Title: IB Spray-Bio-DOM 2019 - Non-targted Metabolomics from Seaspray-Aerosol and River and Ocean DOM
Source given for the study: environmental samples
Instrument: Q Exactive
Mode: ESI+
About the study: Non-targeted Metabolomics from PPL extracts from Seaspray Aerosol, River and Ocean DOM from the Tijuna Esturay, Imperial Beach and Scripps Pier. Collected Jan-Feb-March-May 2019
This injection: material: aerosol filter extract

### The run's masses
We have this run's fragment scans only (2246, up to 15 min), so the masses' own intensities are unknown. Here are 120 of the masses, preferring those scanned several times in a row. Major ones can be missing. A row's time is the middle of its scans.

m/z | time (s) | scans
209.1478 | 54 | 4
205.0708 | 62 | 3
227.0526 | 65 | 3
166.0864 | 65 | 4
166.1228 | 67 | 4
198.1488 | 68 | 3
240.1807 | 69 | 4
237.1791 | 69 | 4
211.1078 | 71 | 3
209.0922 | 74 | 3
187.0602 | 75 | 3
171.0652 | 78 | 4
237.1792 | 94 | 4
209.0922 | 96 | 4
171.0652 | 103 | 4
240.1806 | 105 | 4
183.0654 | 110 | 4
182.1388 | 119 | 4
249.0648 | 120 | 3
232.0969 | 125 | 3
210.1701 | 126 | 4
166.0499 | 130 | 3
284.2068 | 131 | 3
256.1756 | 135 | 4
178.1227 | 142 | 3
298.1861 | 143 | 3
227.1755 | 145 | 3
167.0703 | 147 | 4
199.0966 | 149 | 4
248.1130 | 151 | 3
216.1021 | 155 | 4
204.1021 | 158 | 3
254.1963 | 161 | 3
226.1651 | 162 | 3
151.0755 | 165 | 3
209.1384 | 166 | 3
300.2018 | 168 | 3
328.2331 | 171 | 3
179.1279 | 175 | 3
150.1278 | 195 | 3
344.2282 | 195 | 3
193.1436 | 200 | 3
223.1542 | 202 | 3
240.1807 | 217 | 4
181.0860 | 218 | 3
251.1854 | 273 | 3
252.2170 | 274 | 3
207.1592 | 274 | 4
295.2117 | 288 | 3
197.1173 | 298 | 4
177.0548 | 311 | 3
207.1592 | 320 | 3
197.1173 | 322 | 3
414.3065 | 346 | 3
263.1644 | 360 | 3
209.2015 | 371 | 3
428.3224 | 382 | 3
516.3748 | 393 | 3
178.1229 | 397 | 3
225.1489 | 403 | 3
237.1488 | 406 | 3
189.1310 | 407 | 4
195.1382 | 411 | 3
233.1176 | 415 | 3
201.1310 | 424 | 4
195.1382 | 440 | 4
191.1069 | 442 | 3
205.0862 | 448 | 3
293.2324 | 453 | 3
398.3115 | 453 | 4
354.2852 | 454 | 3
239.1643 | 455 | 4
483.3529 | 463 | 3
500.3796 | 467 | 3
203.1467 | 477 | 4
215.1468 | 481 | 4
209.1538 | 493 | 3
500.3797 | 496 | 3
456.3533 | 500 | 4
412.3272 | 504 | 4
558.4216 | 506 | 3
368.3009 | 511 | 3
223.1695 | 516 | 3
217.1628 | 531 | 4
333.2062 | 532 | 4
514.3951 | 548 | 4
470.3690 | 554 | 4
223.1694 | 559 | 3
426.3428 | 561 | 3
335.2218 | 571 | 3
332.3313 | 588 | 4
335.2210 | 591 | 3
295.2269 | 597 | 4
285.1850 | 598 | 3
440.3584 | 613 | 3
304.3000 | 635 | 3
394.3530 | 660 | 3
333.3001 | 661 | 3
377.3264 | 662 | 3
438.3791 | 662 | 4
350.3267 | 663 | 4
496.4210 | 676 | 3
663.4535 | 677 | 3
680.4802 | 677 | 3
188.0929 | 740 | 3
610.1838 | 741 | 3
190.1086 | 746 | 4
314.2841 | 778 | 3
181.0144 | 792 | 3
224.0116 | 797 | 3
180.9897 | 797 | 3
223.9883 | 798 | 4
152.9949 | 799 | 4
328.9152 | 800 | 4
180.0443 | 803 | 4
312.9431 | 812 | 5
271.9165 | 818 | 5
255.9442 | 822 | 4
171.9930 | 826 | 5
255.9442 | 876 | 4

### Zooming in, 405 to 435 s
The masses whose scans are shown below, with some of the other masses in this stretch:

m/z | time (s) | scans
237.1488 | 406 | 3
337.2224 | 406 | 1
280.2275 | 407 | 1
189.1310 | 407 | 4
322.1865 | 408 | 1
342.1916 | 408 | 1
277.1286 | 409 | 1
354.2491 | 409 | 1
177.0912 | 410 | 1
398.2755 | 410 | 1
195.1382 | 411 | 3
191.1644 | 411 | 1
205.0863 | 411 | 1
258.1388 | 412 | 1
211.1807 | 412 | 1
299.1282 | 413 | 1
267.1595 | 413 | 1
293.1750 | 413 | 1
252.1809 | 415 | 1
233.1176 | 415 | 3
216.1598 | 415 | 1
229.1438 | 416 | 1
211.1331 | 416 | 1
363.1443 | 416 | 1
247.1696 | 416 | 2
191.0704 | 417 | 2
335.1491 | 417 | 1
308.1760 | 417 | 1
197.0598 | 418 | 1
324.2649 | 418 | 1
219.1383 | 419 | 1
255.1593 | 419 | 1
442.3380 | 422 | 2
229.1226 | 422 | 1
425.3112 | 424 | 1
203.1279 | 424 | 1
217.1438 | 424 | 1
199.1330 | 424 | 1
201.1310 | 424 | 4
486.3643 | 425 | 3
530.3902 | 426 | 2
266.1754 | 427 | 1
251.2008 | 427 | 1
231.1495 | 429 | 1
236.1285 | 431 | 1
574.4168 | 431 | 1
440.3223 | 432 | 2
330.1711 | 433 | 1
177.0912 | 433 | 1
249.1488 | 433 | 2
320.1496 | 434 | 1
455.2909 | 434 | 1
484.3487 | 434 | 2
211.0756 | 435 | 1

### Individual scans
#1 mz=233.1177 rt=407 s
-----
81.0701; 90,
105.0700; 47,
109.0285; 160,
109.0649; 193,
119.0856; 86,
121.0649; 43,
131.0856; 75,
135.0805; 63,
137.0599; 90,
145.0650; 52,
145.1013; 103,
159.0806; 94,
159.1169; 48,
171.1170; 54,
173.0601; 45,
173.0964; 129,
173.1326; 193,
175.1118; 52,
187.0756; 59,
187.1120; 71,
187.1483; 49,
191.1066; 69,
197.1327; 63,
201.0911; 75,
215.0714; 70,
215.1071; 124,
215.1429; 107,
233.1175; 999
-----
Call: Ion formula C14H17O3+; adduct and structure open. Estimated probability 0.99.
Annotated peaks: 233.1175: precursor | 215.1071: C14H15O2+ (H2O lost) | 201.0911: C13H13O2+ (CH4O lost) | 191.1066: C12H15O2+ (C2H2O lost) | 187.1120: C13H15O+ (CH2O2 lost) | 187.0756: C12H11O2+ (C2H6O lost) | 175.1118: C12H15O+ (C2H2O2 lost) | 173.0964: C12H13O+ (C2H4O2 lost) | 173.0601: C11H9O2+ (C3H8O lost) | 171.1170: C13H15+ (CH2O3 lost) | 159.1169: C12H15+ (C2H2O3 lost) | 159.0806: C11H11O+ (C3H6O2 lost) | 145.1013: C11H13+ (C3H4O3 lost) | 145.0650: C10H9O+ (C4H8O2 lost) | 137.0599: C8H9O2+ (C6H8O lost) | 135.0805: C9H11O+ (C5H6O2 lost) | 131.0856: C10H11+ (C4H6O3 lost) | 121.0649: C8H9O+ (C6H8O2 lost) | 119.0856: C9H11+ (C5H6O3 lost) | 109.0649: C7H9O+ (C7H8O2 lost) | 109.0285: C6H5O2+ (C8H12O lost) | 105.0700: C8H9+ (C6H8O3 lost) | 81.0701: C6H9+ (C8H8O3 lost)

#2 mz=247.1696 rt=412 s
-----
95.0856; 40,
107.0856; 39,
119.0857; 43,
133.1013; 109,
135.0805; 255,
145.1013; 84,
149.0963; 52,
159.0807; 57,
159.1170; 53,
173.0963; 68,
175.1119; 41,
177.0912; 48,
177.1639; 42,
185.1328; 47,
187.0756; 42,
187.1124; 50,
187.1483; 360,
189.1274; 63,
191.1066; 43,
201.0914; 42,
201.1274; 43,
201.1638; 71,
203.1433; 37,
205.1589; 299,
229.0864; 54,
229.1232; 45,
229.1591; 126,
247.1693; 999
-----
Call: Ion formula C16H23O2+; adduct and structure open. Estimated probability 1.00.
Annotated peaks: 247.1693: precursor | 229.1591: C16H21O+ (H2O lost) | 205.1589: C14H21O+ (C2H2O lost) | 203.1433: C14H19O+ (C2H4O lost) | 201.1638: C15H21+ (CH2O2 lost) | 201.1274: C14H17O+ (C2H6O lost) | 191.1066: C12H15O2+ (C4H8 lost) | 189.1274: C13H17O+ (C3H6O lost) | 187.1483: C14H19+ (C2H4O2 lost) | 187.1124: C13H15O+ (C3H8O lost) | 185.1328: C14H17+ (C2H6O2 lost) | 177.1639: C13H21+ (C3H2O2 lost) | 177.0912: C11H13O2+ (C5H10 lost) | 175.1119: C12H15O+ (C4H8O lost) | 173.0963: C12H13O+ (C4H10O lost) | 159.1170: C12H15+ (C4H8O2 lost) | 159.0807: C11H11O+ (C5H12O lost) | 149.0963: C10H13O+ (C6H10O lost) | 145.1013: C11H13+ (C5H10O2 lost) | 135.0805: C9H11O+ (C7H12O lost) | 133.1013: C10H13+ (C6H10O2 lost) | 119.0857: C9H11+ (C7H12O2 lost) | 107.0856: C8H11+ (C8H12O2 lost) | 95.0856: C7H11+ (C9H12O2 lost)

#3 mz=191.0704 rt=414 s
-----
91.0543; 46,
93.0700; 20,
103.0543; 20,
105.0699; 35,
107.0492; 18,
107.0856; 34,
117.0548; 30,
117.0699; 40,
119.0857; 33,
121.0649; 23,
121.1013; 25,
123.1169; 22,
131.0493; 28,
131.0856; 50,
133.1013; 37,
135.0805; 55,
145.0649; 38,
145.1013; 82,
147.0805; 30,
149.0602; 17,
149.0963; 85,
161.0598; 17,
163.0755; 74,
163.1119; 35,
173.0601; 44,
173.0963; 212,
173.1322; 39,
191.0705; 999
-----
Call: Tentative composition C11H11O3+.

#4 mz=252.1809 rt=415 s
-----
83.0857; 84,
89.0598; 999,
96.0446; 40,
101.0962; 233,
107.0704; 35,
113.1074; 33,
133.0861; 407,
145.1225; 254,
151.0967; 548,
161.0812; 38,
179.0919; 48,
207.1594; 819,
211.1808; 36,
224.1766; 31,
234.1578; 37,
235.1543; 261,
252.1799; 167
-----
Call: Ion formula C11H26NO5+; adduct and structure open. Estimated probability 1.00.
Annotated peaks: 252.1799: precursor | 235.1543: C11H23O5+ (NH3 lost) | 207.1594: C10H23O4+ (CH3NO lost) | 179.0919: C7H15O5+ (C4H11N lost) | 151.0967: C6H15O4+ (C5H11NO lost) | 145.1225: C8H17O2+ (C3H9NO3 lost) | 133.0861: C6H13O3+ (C5H13NO2 lost) | 101.0962: C6H13O+ (C5H13NO4 lost) | 89.0598: C4H9O2+ (C7H17NO3 lost) | 83.0857: C6H11+

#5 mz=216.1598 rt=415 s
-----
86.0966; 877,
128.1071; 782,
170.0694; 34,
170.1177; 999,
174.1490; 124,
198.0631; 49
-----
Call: [M+H]+ of C11H21NO3: Ethyl 3-(N-butylacetamido)propionate, CCCCN(CCC(=O)OCC)C(C)=O. Estimated probability 0.96.
Candidates for C11H21NO3 [M+H]+, with the chance of each: Ethyl 3-(N-butylacetamido)propionate, CCCCN(CCC(=O)OCC)C(C)=O 96% | none of these 4%
Annotated peaks: 174.1490: C9H20NO2+ (C2H2O lost) | 170.1177: C9H16NO2+ (C2H6O lost) | 128.1071: C7H14NO+ (C4H8O2 lost) | 86.0966: C5H12N+ (C6H10O3 lost)

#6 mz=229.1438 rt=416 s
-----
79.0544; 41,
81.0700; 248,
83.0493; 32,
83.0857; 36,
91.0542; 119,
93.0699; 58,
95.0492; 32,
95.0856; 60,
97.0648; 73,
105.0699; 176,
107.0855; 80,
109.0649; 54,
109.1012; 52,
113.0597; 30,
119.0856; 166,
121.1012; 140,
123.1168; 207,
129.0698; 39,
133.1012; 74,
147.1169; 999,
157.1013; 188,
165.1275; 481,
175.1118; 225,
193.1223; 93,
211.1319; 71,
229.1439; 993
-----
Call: Level 3: C12H20O4 | [M+H]+ | FA 12:2;O2 or isomer. Compound class: fatty acid.
Annotated peaks: 229.1439: precursor | 193.1223: C12H17O2+ (2 H2O lost) | 175.1118: C12H15O+ (3 H2O lost) | 165.1275: C11H17O+ (CH2O2 + H2O lost) | 157.1013: C12H13+ | 147.1169: C11H15+ | 133.1012: C10H13+ | 129.0698: C10H9+ | 123.1168: C9H15+ (C3H6O4 lost) | 119.0856: C9H11+ | 113.0597: C6H9O2+ (C6H12O2 lost) | 109.1012: C8H13+ (C4H8O4 lost) | 109.0649: C7H9O+ (C5H12O3 lost) | 107.0855: C8H11+ (C4H10O4 lost) | 105.0699: C8H9+ | 97.0648: C6H9O+ (C6H12O3 lost) | 95.0856: C7H11+ (C5H10O4 lost) | 95.0492: C6H7O+ (C6H14O3 lost) | 93.0699: C7H9+ (C5H12O4 lost) | 91.0542: C7H7+ | 83.0857: C6H11+ (C6H10O4 lost) | 83.0493: C5H7O+ (C7H14O3 lost) | 81.0700: C6H9+ (C6H12O4 lost) | 79.0544: C6H7+ (C6H14O4 lost)

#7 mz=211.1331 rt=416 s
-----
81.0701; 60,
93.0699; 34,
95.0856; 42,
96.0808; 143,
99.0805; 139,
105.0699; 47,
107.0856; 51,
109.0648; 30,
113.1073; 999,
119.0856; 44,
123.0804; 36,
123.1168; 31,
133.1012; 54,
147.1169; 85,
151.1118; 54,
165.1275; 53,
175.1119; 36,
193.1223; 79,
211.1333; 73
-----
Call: Ion formula C12H19O3+; adduct and structure open. Some main peaks are unassigned, so the spectrum may be mixed.

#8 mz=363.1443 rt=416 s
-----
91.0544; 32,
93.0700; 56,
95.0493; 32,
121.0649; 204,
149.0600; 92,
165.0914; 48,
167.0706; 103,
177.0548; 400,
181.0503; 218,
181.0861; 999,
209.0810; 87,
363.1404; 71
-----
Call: Tentatively 1,2-bis(4-hydroxy-3,5-dimethoxyphenyl)propan-1-one, COc1cc(C(=O)C(C)c2cc(OC)c(O)c(OC)c2)cc(OC)c1O (C19H22O7, [M+H]+). Estimated probability 0.61.
Candidates for C19H22O7 [M+H]+, with the chance of each: 1,2-bis(4-hydroxy-3,5-dimethoxyphenyl)propan-1-one, COc1cc(C(=O)C(C)c2cc(OC)c(O)c(OC)c2)cc(OC)c1O 61% | none of these 39%
Annotated peaks: 363.1404: precursor | 209.0810: C11H13O4+ (C8H10O3 lost) | 181.0861: C10H13O3+ (C9H10O4 lost) | 181.0503: C9H9O4+ (C10H14O3 lost) | 177.0548: C10H9O3+ (C9H14O4 lost) | 167.0706: C9H11O3+ (C10H12O4 lost) | 165.0914: C10H13O2+ (C9H10O5 lost) | 149.0600: C9H9O2+ | 121.0649: C8H9O+ | 93.0700: C7H9+

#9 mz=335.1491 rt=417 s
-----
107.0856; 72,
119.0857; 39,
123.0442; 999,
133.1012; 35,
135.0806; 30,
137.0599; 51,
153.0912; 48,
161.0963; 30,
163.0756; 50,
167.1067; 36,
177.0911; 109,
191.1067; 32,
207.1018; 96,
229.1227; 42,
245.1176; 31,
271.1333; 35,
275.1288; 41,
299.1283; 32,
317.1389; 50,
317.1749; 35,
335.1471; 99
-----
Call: Likely formula C18H22O6 ([M+H]+, ion C18H23O6+). Estimated probability 0.73.
Annotated peaks: 335.1471: precursor | 317.1389: C18H21O5+ (H2O lost) | 275.1288: C16H19O4+ (C2H4O2 lost) | 229.1227: C15H17O2+ (C3H6O4 lost) | 207.1018: C12H15O3+ (C6H8O3 lost) | 177.0911: C11H13O2+ (C7H10O4 lost) | 163.0756: C10H11O2+ (C8H12O4 lost) | 153.0912: C9H13O2+ (C9H10O4 lost) | 137.0599: C8H9O2+ (C10H14O4 lost) | 123.0442: C7H7O2+ | 107.0856: C8H11+

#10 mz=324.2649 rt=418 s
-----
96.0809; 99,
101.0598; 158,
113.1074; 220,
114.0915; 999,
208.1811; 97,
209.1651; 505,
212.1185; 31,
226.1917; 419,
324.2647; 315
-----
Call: Likely formula C18H33N3O2 ([M+H]+, ion C18H34N3O2+). Estimated probability 0.75.
Candidates for C18H33N3O2 [M+H]+, with the chance of each: CCCCCC(=O)NCCCCCC(=O)NCCCCCC#N (in silico) 10% | none of these 90%
Annotated peaks: 324.2647: precursor | 226.1917: C12H24N3O+ (C6H10O lost) | 209.1651: C12H21N2O+ (C6H13NO lost) | 208.1811: C12H22N3+ (C6H12O2 lost) | 114.0915: C6H12NO+ | 113.1074: C6H13N2+ | 101.0598: C5H9O2+ | 96.0809: C6H10N+

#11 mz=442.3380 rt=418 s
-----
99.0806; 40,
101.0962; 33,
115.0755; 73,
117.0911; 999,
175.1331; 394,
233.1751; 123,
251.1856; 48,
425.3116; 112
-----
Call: Tentatively PPG (7), CC(O)COC(C)COC(C)COC(C)COC(C)COC(C)COC(C)CO (C21H44O8, [M+NH4]+). Estimated probability 0.67. Class: Organooxygen compounds.
Candidates for C21H44O8 [M+NH4]+, with the chance of each: PPG (7), CC(O)COC(C)COC(C)COC(C)COC(C)COC(C)COC(C)CO 67% | CC(O)COCC(C)OCC(C)OCC(C)OCC(C)OCC(C)OCC(C)O 4% | none of these 29%
Annotated peaks: 425.3116: C21H45O8+ (NH3 lost) | 251.1856: C12H27O5+ (C9H21NO3 lost) | 233.1751: C12H25O4+ | 175.1331: C9H19O3+ | 117.0911: C6H13O2+ | 115.0755: C6H11O2+ | 99.0806: C6H11O+

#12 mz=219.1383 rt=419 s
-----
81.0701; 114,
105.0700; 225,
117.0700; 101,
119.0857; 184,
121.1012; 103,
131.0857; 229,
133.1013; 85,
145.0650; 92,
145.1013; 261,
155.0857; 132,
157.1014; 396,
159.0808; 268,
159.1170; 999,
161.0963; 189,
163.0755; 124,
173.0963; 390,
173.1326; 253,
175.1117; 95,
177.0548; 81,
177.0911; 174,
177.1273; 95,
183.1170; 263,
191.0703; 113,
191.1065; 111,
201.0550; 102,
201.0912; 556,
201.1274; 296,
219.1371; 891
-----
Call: Ion formula C14H19O2+; adduct and structure open. Estimated probability 1.00.
Annotated peaks: 219.1371: precursor | 201.1274: C14H17O+ (H2O lost) | 191.1065: C12H15O2+ (C2H4 lost) | 183.1170: C14H15+ (2 H2O lost) | 177.1273: C12H17O+ (C2H2O lost) | 177.0911: C11H13O2+ (C3H6 lost) | 175.1117: C12H15O+ (C2H4O lost) | 173.1326: C13H17+ (CH2O2 lost) | 173.0963: C12H13O+ (C2H6O lost) | 163.0755: C10H11O2+ (C4H8 lost) | 161.0963: C11H13O+ (C3H6O lost) | 159.1170: C12H15+ (C2H4O2 lost) | 159.0808: C11H11O+ (C3H8O lost) | 157.1014: C12H13+ (C2H6O2 lost) | 155.0857: C12H11+ | 145.1013: C11H13+ (C3H6O2 lost) | 145.0650: C10H9O+ (C4H10O lost) | 133.1013: C10H13+ (C4H6O2 lost) | 131.0857: C10H11+ (C4H8O2 lost) | 119.0857: C9H11+ (C5H8O2 lost) | 117.0700: C9H9+ (C5H10O2 lost) | 105.0700: C8H9+ (C6H10O2 lost) | 81.0701: C6H9+ (C8H10O2 lost)

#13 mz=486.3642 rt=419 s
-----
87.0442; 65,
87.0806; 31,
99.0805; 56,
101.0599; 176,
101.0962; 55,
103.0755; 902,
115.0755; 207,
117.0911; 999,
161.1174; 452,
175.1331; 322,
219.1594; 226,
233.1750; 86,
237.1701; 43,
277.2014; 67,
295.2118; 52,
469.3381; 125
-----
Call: Likely formula C23H48O9 ([M+NH4]+, ion C23H52NO9+). Estimated probability 0.99.
Annotated peaks: 469.3381: C23H49O9+ (NH3 lost) | 295.2118: C14H31O6+ (C9H21NO3 lost) | 237.1701: C11H25O5+ | 233.1750: C12H25O4+ | 219.1594: C11H23O4+ | 175.1331: C9H19O3+ | 161.1174: C8H17O3+ | 117.0911: C6H13O2+ | 115.0755: C6H11O2+ | 103.0755: C5H11O2+ | 101.0962: C6H13O+ | 101.0599: C5H9O2+ | 99.0805: C6H11O+ | 87.0442: C4H7O2+

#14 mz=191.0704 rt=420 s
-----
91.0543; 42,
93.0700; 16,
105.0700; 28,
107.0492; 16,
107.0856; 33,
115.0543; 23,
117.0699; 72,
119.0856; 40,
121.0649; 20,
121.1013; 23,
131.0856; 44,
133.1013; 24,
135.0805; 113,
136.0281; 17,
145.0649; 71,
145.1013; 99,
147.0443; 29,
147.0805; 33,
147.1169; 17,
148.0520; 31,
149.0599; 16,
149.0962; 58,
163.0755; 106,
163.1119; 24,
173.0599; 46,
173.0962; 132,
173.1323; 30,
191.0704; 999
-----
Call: Tentative composition C11H11O3+. Estimated probability 0.82.
Annotated peaks: 191.0704: precursor | 173.0599: C11H9O2+ (H2O lost) | 163.0755: C10H11O2+ (CO lost) | 149.0599: C9H9O2+ (C2H2O lost) | 148.0520: C9H8O2+• | 147.0805: C10H11O+ (CO2 lost) | 147.0443: C9H7O2+ (C2H4O lost) | 145.0649: C10H9O+ (CH2O2 lost) | 135.0805: C9H11O+ (C2O2 lost) | 121.0649: C8H9O+ (C3H2O2 lost) | 119.0856: C9H11+ (C2O3 lost) | 117.0699: C9H9+ (C2H2O3 lost) | 115.0543: C9H7+ (C2H4O3 lost) | 107.0856: C8H11+ (C3O3 lost) | 107.0492: C7H7O+ (C4H4O2 lost) | 105.0700: C8H9+ (C3H2O3 lost) | 93.0700: C7H9+ (C4H2O3 lost) | 91.0543: C7H7+ (C4H4O3 lost)

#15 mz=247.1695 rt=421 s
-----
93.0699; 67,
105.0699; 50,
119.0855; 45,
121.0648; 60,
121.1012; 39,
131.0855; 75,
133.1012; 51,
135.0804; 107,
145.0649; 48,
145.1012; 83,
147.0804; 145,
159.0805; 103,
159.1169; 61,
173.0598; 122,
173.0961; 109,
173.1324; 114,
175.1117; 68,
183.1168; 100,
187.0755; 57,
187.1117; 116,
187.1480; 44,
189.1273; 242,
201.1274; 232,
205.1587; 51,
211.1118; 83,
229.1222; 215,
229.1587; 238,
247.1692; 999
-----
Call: Ion formula C16H23O2+; adduct and structure open. Estimated probability 0.99.
Annotated peaks: 247.1692: precursor | 229.1587: C16H21O+ (H2O lost) | 205.1587: C14H21O+ (C2H2O lost) | 201.1274: C14H17O+ (C2H6O lost) | 189.1273: C13H17O+ (C3H6O lost) | 187.1480: C14H19+ (C2H4O2 lost) | 187.1117: C13H15O+ (C3H8O lost) | 183.1168: C14H15+ | 175.1117: C12H15O+ (C4H8O lost) | 173.1324: C13H17+ (C3H6O2 lost) | 173.0961: C12H13O+ (C4H10O lost) | 159.1169: C12H15+ (C4H8O2 lost) | 159.0805: C11H11O+ (C5H12O lost) | 147.0804: C10H11O+ (C6H12O lost) | 145.1012: C11H13+ (C5H10O2 lost) | 145.0649: C10H9O+ (C6H14O lost) | 135.0804: C9H11O+ (C7H12O lost) | 133.1012: C10H13+ (C6H10O2 lost) | 131.0855: C10H11+ (C6H12O2 lost) | 121.0648: C8H9O+ (C8H14O lost) | 119.0855: C9H11+ (C7H12O2 lost) | 105.0699: C8H9+ (C8H14O2 lost) | 93.0699: C7H9+ (C9H14O2 lost)

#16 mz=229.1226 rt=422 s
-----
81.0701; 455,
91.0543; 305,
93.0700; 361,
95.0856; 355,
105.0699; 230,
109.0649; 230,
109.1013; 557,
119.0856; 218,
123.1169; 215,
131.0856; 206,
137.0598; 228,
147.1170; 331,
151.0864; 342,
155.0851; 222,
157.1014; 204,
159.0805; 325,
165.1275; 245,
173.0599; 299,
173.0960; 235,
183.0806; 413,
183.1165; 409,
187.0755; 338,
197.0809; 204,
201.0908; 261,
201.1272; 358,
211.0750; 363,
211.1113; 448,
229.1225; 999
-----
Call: Ion formula C15H17O2+; adduct and structure open. Estimated probability 1.00.
Annotated peaks: 229.1225: precursor | 211.1113: C15H15O+ (H2O lost) | 201.1272: C14H17O+ (CO lost) | 201.0908: C13H13O2+ (C2H4 lost) | 187.0755: C12H11O2+ (C3H6 lost) | 183.1165: C14H15+ (CH2O2 lost) | 183.0806: C13H11O+ (C2H6O lost) | 173.0960: C12H13O+ (C3H4O lost) | 173.0599: C11H9O2+ (C4H8 lost) | 159.0805: C11H11O+ (C4H6O lost) | 157.1014: C12H13+ (C3H4O2 lost) | 155.0851: C12H11+ (C3H6O2 lost) | 147.1170: C11H15+ (C4H2O2 lost) | 137.0598: C8H9O2+ (C7H8 lost) | 131.0856: C10H11+ (C5H6O2 lost) | 119.0856: C9H11+ (C6H6O2 lost) | 109.1013: C8H13+ (C7H4O2 lost) | 109.0649: C7H9O+ (C8H8O lost) | 105.0699: C8H9+ (C7H8O2 lost) | 95.0856: C7H11+ (C8H6O2 lost) | 93.0700: C7H9+ (C8H8O2 lost) | 91.0543: C7H7+ (C8H10O2 lost) | 81.0701: C6H9+ (C9H8O2 lost)

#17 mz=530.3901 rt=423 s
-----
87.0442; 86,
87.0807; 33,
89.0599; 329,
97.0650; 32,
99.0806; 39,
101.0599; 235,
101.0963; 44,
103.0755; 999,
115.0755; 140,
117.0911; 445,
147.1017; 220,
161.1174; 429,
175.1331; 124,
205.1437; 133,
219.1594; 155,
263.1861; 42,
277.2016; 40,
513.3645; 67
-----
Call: Likely formula C25H52O10 ([M+NH4]+, ion C25H56NO10+). Estimated probability 0.97. Class: Organooxygen compounds.
Annotated peaks: 513.3645: C25H53O10+ (NH3 lost) | 277.2016: C14H29O5+ | 263.1861: C13H27O5+ | 219.1594: C11H23O4+ | 205.1437: C10H21O4+ | 175.1331: C9H19O3+ | 161.1174: C8H17O3+ | 147.1017: C7H15O3+ | 117.0911: C6H13O2+ | 115.0755: C6H11O2+ | 103.0755: C5H11O2+ | 101.0963: C6H13O+ | 101.0599: C5H9O2+ | 89.0599: C4H9O2+ | 87.0442: C4H7O2+

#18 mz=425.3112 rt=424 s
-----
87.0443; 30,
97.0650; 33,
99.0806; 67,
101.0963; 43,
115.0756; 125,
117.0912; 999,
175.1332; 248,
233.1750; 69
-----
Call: Appears at about the same time as scan 11, and together they fit one molecule, C21H44O8, as [M+NH4]+ there and [M+H]+ here. Tentatively PPG (7), CC(O)COC(C)COC(C)COC(C)COC(C)COC(C)COC(C)CO (C21H44O8, [M+H]+). Estimated probability 0.56. Class: Organooxygen compounds.
Candidates for C21H44O8 [M+H]+, with the chance of each: PPG (7), CC(O)COC(C)COC(C)COC(C)COC(C)COC(C)COC(C)CO 56% | CC(O)COCC(C)OCC(C)OCC(C)OCC(C)OCC(C)OCC(C)O 7% | OCCCOCCCOCCCOCCCOCCCOCCCOCCCO 6% | none of these 31%
Annotated peaks: 233.1750: C12H25O4+ (C9H20O4 lost) | 175.1332: C9H19O3+ | 117.0912: C6H13O2+ | 115.0756: C6H11O2+ | 101.0963: C6H13O+ | 99.0806: C6H11O+

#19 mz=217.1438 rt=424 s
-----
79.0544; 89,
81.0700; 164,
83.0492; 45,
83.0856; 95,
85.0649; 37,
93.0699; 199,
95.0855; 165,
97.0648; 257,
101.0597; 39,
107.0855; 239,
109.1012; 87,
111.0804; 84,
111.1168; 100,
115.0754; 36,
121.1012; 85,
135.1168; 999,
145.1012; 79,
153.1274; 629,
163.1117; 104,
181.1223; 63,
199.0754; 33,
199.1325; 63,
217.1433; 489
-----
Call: Likely Undecanedioic acid, O=C(O)CCCCCCCCCC(=O)O (C11H20O4, [M+H]+). Estimated probability 0.76. Class: Fatty Acyls.
Candidates for C11H20O4 [M+H]+, with the chance of each: Undecanedioic acid, O=C(O)CCCCCCCCCC(=O)O 76% | none of these 24%
Annotated peaks: 217.1433: precursor | 199.1325: C11H19O3+ (H2O lost) | 181.1223: C11H17O2+ (2 H2O lost) | 163.1117: C11H15O+ (3 H2O lost) | 153.1274: C10H17O+ (CH2O2 + H2O lost) | 145.1012: C11H13+ | 135.1168: C10H15+ | 111.1168: C8H15+ (C3H6O4 lost) | 111.0804: C7H11O+ (C4H10O3 lost) | 109.1012: C8H13+ (C3H8O4 lost) | 107.0855: C8H11+ | 97.0648: C6H9O+ (C5H12O3 lost) | 95.0855: C7H11+ (C4H10O4 lost) | 93.0699: C7H9+ | 83.0856: C6H11+ (C5H10O4 lost) | 83.0492: C5H7O+ (C6H14O3 lost) | 81.0700: C6H9+ (C5H12O4 lost) | 79.0544: C6H7+

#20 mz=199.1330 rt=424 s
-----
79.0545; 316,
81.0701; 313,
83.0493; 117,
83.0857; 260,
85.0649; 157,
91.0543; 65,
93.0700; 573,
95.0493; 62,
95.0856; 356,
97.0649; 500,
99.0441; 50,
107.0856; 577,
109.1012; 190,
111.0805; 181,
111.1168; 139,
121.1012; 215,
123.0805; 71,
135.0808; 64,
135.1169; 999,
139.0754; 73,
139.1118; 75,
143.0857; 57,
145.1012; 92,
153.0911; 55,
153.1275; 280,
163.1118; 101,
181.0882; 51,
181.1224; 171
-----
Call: Elutes with scan 19, and together they fit one molecule, C11H20O4, as [M+H]+ there and [M+H-H2O]+ here. The ion is then C11H19O3+.
Annotated peaks: 181.1224: C11H17O2+ (H2O lost) | 163.1118: C11H15O+ (2 H2O lost) | 153.1275: C10H17O+ (CH2O2 lost) | 139.1118: C9H15O+ (C2H4O2 lost) | 139.0754: C8H11O2+ (C3H8O lost) | 135.1169: C10H15+ (CH2O2 + H2O lost) | 135.0808: C9H11O+ | 123.0805: C8H11O+ (C3H8O2 lost) | 111.1168: C8H15+ (C3H4O3 lost) | 111.0805: C7H11O+ (C4H8O2 lost) | 109.1012: C8H13+ (C3H6O3 lost) | 107.0856: C8H11+ (C3H8O3 lost) | 99.0441: C5H7O2+ (C6H12O lost) | 97.0649: C6H9O+ (C5H10O2 lost) | 95.0856: C7H11+ (C4H8O3 lost) | 95.0493: C6H7O+ (C5H12O2 lost) | 93.0700: C7H9+ (C4H10O3 lost) | 91.0543: C7H7+ | 85.0649: C5H9O+ (C6H10O2 lost) | 83.0857: C6H11+ (C5H8O3 lost) | 83.0493: C5H7O+ (C6H12O2 lost) | 81.0701: C6H9+ (C5H10O3 lost) | 79.0545: C6H7+ (C5H12O3 lost)

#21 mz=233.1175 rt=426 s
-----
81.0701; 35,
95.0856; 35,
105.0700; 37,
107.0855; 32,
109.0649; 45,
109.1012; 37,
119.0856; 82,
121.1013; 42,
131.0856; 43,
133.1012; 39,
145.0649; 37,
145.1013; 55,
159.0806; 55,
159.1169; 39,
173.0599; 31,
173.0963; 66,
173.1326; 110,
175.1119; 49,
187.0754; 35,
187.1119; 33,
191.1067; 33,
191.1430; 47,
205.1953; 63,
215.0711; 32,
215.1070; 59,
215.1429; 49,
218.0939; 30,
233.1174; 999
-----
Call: Ion formula C14H17O3+; adduct and structure open. Estimated probability 0.99.
Annotated peaks: 233.1174: precursor | 218.0939: C13H14O3+• | 215.1070: C14H15O2+ (H2O lost) | 191.1067: C12H15O2+ (C2H2O lost) | 187.1119: C13H15O+ (CH2O2 lost) | 187.0754: C12H11O2+ (C2H6O lost) | 175.1119: C12H15O+ (C2H2O2 lost) | 173.0963: C12H13O+ (C2H4O2 lost) | 173.0599: C11H9O2+ (C3H8O lost) | 159.1169: C12H15+ (C2H2O3 lost) | 159.0806: C11H11O+ (C3H6O2 lost) | 145.1013: C11H13+ (C3H4O3 lost) | 145.0649: C10H9O+ (C4H8O2 lost) | 133.1012: C10H13+ (C4H4O3 lost) | 131.0856: C10H11+ (C4H6O3 lost) | 119.0856: C9H11+ (C5H6O3 lost) | 109.1012: C8H13+ (C6H4O3 lost) | 109.0649: C7H9O+ (C7H8O2 lost) | 107.0855: C8H11+ (C6H6O3 lost) | 105.0700: C8H9+ (C6H8O3 lost) | 95.0856: C7H11+ (C7H6O3 lost) | 81.0701: C6H9+ (C8H8O3 lost)

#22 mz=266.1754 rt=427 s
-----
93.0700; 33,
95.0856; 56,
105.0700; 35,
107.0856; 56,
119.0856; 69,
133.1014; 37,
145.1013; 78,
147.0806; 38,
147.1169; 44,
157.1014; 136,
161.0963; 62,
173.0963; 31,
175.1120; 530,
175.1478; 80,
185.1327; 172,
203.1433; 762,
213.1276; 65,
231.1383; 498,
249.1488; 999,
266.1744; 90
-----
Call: Ion formula C15H24NO3+; adduct and structure open. Estimated probability 1.00.
Annotated peaks: 266.1744: precursor | 249.1488: C15H21O3+ (NH3 lost) | 231.1383: C15H19O2+ (H2O + NH3 lost) | 213.1276: C15H17O+ (2 H2O + NH3 lost) | 203.1433: C14H19O+ (CH5NO2 lost) | 185.1327: C14H17+ | 175.1478: C13H19+ (C2H5NO3 lost) | 175.1120: C12H15O+ (C3H9NO2 lost) | 161.0963: C11H13O+ (C4H11NO2 lost) | 157.1014: C12H13+ | 147.1169: C11H15+ (C4H9NO3 lost) | 145.1013: C11H13+ (C4H11NO3 lost) | 119.0856: C9H11+ (C6H13NO3 lost) | 107.0856: C8H11+ (C7H13NO3 lost) | 95.0856: C7H11+ (C8H13NO3 lost)

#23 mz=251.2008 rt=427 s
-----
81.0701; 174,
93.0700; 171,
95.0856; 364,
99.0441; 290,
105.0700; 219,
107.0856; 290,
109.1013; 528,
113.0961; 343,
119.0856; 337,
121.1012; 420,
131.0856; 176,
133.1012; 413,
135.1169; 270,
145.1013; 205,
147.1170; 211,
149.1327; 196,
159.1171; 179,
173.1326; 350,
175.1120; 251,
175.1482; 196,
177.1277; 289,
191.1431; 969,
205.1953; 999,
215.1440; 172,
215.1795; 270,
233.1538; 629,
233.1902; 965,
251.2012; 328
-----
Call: Likely formula C16H26O2 ([M+H]+, ion C16H27O2+). Estimated probability 0.82.
Annotated peaks: 251.2012: precursor | 233.1902: C16H25O+ (H2O lost) | 215.1795: C16H23+ (2 H2O lost) | 205.1953: C15H25+ (CH2O2 lost) | 191.1431: C13H19O+ (C3H8O lost) | 177.1277: C12H17O+ (C4H10O lost) | 175.1482: C13H19+ (C3H8O2 lost) | 173.1326: C13H17+ | 149.1327: C11H17+ (C5H10O2 lost) | 147.1170: C11H15+ (C5H12O2 lost) | 135.1169: C10H15+ (C6H12O2 lost) | 133.1012: C10H13+ (C6H14O2 lost) | 131.0856: C10H11+ | 119.0856: C9H11+ (C7H16O2 lost) | 113.0961: C7H13O+ (C9H14O lost) | 109.1013: C8H13+ (C8H14O2 lost) | 107.0856: C8H11+ (C8H16O2 lost) | 105.0700: C8H9+ (C8H18O2 lost) | 99.0441: C5H7O2+ (C11H20 lost) | 95.0856: C7H11+ (C9H16O2 lost) | 93.0700: C7H9+ (C9H18O2 lost) | 81.0701: C6H9+ (C10H18O2 lost)

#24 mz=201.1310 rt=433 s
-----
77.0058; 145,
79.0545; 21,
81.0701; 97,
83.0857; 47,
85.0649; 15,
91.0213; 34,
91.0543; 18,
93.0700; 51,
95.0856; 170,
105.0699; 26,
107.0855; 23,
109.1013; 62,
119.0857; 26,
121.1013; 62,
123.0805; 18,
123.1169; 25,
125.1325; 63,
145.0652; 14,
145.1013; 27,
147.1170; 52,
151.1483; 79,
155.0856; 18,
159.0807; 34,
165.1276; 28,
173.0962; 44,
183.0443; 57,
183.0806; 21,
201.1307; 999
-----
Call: Ion formula C11H21OS+; adduct and structure open. Estimated probability 0.99.
Annotated peaks: 201.1307: precursor | 165.1276: C11H17O+ | 151.1483: C11H19+ (H2OS lost) | 147.1170: C11H15+ | 125.1325: C9H17+ (C2H4OS lost) | 123.1169: C9H15+ (C2H6OS lost) | 123.0805: C8H11O+ | 119.0857: C9H11+ | 109.1013: C8H13+ (C3H8OS lost) | 107.0855: C8H11+ | 105.0699: C8H9+ | 95.0856: C7H11+ (C4H10OS lost) | 93.0700: C7H9+ | 91.0543: C7H7+ | 91.0213: C3H7OS+ (C8H14 lost) | 85.0649: C5H9O+ (C6H12S lost) | 83.0857: C6H11+ (C5H10OS lost) | 81.0701: C6H9+ (C5H12OS lost) | 79.0545: C6H7+ | 77.0058: C2H5OS+ (C9H16 lost)

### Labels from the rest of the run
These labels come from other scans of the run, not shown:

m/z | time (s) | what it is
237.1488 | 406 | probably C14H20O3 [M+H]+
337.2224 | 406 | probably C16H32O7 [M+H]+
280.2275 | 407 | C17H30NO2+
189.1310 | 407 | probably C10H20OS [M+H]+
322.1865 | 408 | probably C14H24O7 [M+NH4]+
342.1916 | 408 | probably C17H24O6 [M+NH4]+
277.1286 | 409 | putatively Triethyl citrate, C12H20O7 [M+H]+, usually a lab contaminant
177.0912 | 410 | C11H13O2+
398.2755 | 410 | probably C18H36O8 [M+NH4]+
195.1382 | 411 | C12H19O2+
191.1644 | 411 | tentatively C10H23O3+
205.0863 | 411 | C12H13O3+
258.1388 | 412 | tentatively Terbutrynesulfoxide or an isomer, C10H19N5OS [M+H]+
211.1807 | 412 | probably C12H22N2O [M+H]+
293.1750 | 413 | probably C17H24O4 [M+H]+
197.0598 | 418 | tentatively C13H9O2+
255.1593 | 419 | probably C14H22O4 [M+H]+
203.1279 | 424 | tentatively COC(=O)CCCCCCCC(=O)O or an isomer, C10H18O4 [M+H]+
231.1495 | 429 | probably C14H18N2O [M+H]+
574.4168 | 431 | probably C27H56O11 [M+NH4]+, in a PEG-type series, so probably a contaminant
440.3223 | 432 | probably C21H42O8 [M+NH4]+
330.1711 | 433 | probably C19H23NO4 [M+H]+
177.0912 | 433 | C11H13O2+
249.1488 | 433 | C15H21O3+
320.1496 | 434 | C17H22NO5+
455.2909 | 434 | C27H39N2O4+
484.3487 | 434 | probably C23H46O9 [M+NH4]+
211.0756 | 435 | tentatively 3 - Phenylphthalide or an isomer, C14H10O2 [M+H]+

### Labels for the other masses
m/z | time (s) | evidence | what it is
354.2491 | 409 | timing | probably [M+NH4]+ of the molecule that gives 337.2224 (C16H32O7)
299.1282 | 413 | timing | probably [M+H-2H2O]+ of the molecule that gives 335.1491 (C18H22O6)
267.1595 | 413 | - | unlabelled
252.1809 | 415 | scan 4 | C11H26NO5+
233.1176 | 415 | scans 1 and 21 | C14H17O3+
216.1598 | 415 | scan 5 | Ethyl 3-(N-butylacetamido)propionate, C11H21NO3 [M+H]+
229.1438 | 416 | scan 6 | tentatively FA 12:2;O2 or an isomer, C12H20O4 [M+H]+
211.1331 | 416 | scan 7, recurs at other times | probably C12H19O3+ (the spectrum may be mixed) (perhaps background, or a peak's tail)
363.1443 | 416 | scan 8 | tentatively 1,2-bis(4-hydroxy-3,5-dimethoxyphenyl)propan-1-one, C19H22O7 [M+H]+
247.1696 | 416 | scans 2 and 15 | C16H23O2+
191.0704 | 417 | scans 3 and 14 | tentatively C11H11O3+
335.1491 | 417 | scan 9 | probably C18H22O6 [M+H]+
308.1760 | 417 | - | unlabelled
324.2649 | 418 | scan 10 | probably C18H33N3O2 [M+H]+
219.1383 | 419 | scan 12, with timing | probably [M+H-2H2O]+ of the molecule that gives 255.1593 (C14H22O4)
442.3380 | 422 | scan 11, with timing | probably [M+NH4]+ of the molecule that gives 425.3112 (tentatively PPG (7)), usually a lab contaminant
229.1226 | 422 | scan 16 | C15H17O2+
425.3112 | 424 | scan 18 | tentatively PPG (7), C21H44O8 [M+H]+, usually a lab contaminant
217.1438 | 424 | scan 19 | likely Undecanedioic acid, C11H20O4 [M+H]+
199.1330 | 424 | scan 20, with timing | probably [M+H-H2O]+ of the molecule that gives 217.1438 (likely Undecanedioic acid)
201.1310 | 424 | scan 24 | C11H21OS+
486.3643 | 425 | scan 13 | probably C23H48O9 [M+NH4]+, in a PEG-type series, so probably a contaminant
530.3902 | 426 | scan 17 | probably C25H52O10 [M+NH4]+, in a PEG-type series, so probably a contaminant
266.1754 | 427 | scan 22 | C15H24NO3+
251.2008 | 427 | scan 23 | probably C16H26O2 [M+H]+
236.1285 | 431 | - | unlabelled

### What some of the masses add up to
- At 406 s, 2 masses probably come from one molecule, C16H32O7: 337.2224 [M+H]+ and 354.2491 [M+NH4]+.
- At 417 s, 2 masses probably come from one molecule, C18H22O6: 335.1491 [M+H]+ and 299.1282 [M+H-2H2O]+.
- At 419 s, 2 masses probably come from one molecule, C14H22O4: 255.1593 [M+H]+ and 219.1383 [M+H-2H2O]+.
- At 424 s, 2 masses probably come from one molecule, tentatively PPG (7) (C21H44O8), usually a lab contaminant: 425.3112 [M+H]+ and 442.3380 [M+NH4]+.
- At 424 s, 2 masses probably come from one molecule, likely Undecanedioic acid (C11H20O4): 217.1438 [M+H]+ and 199.1330 [M+H-H2O]+.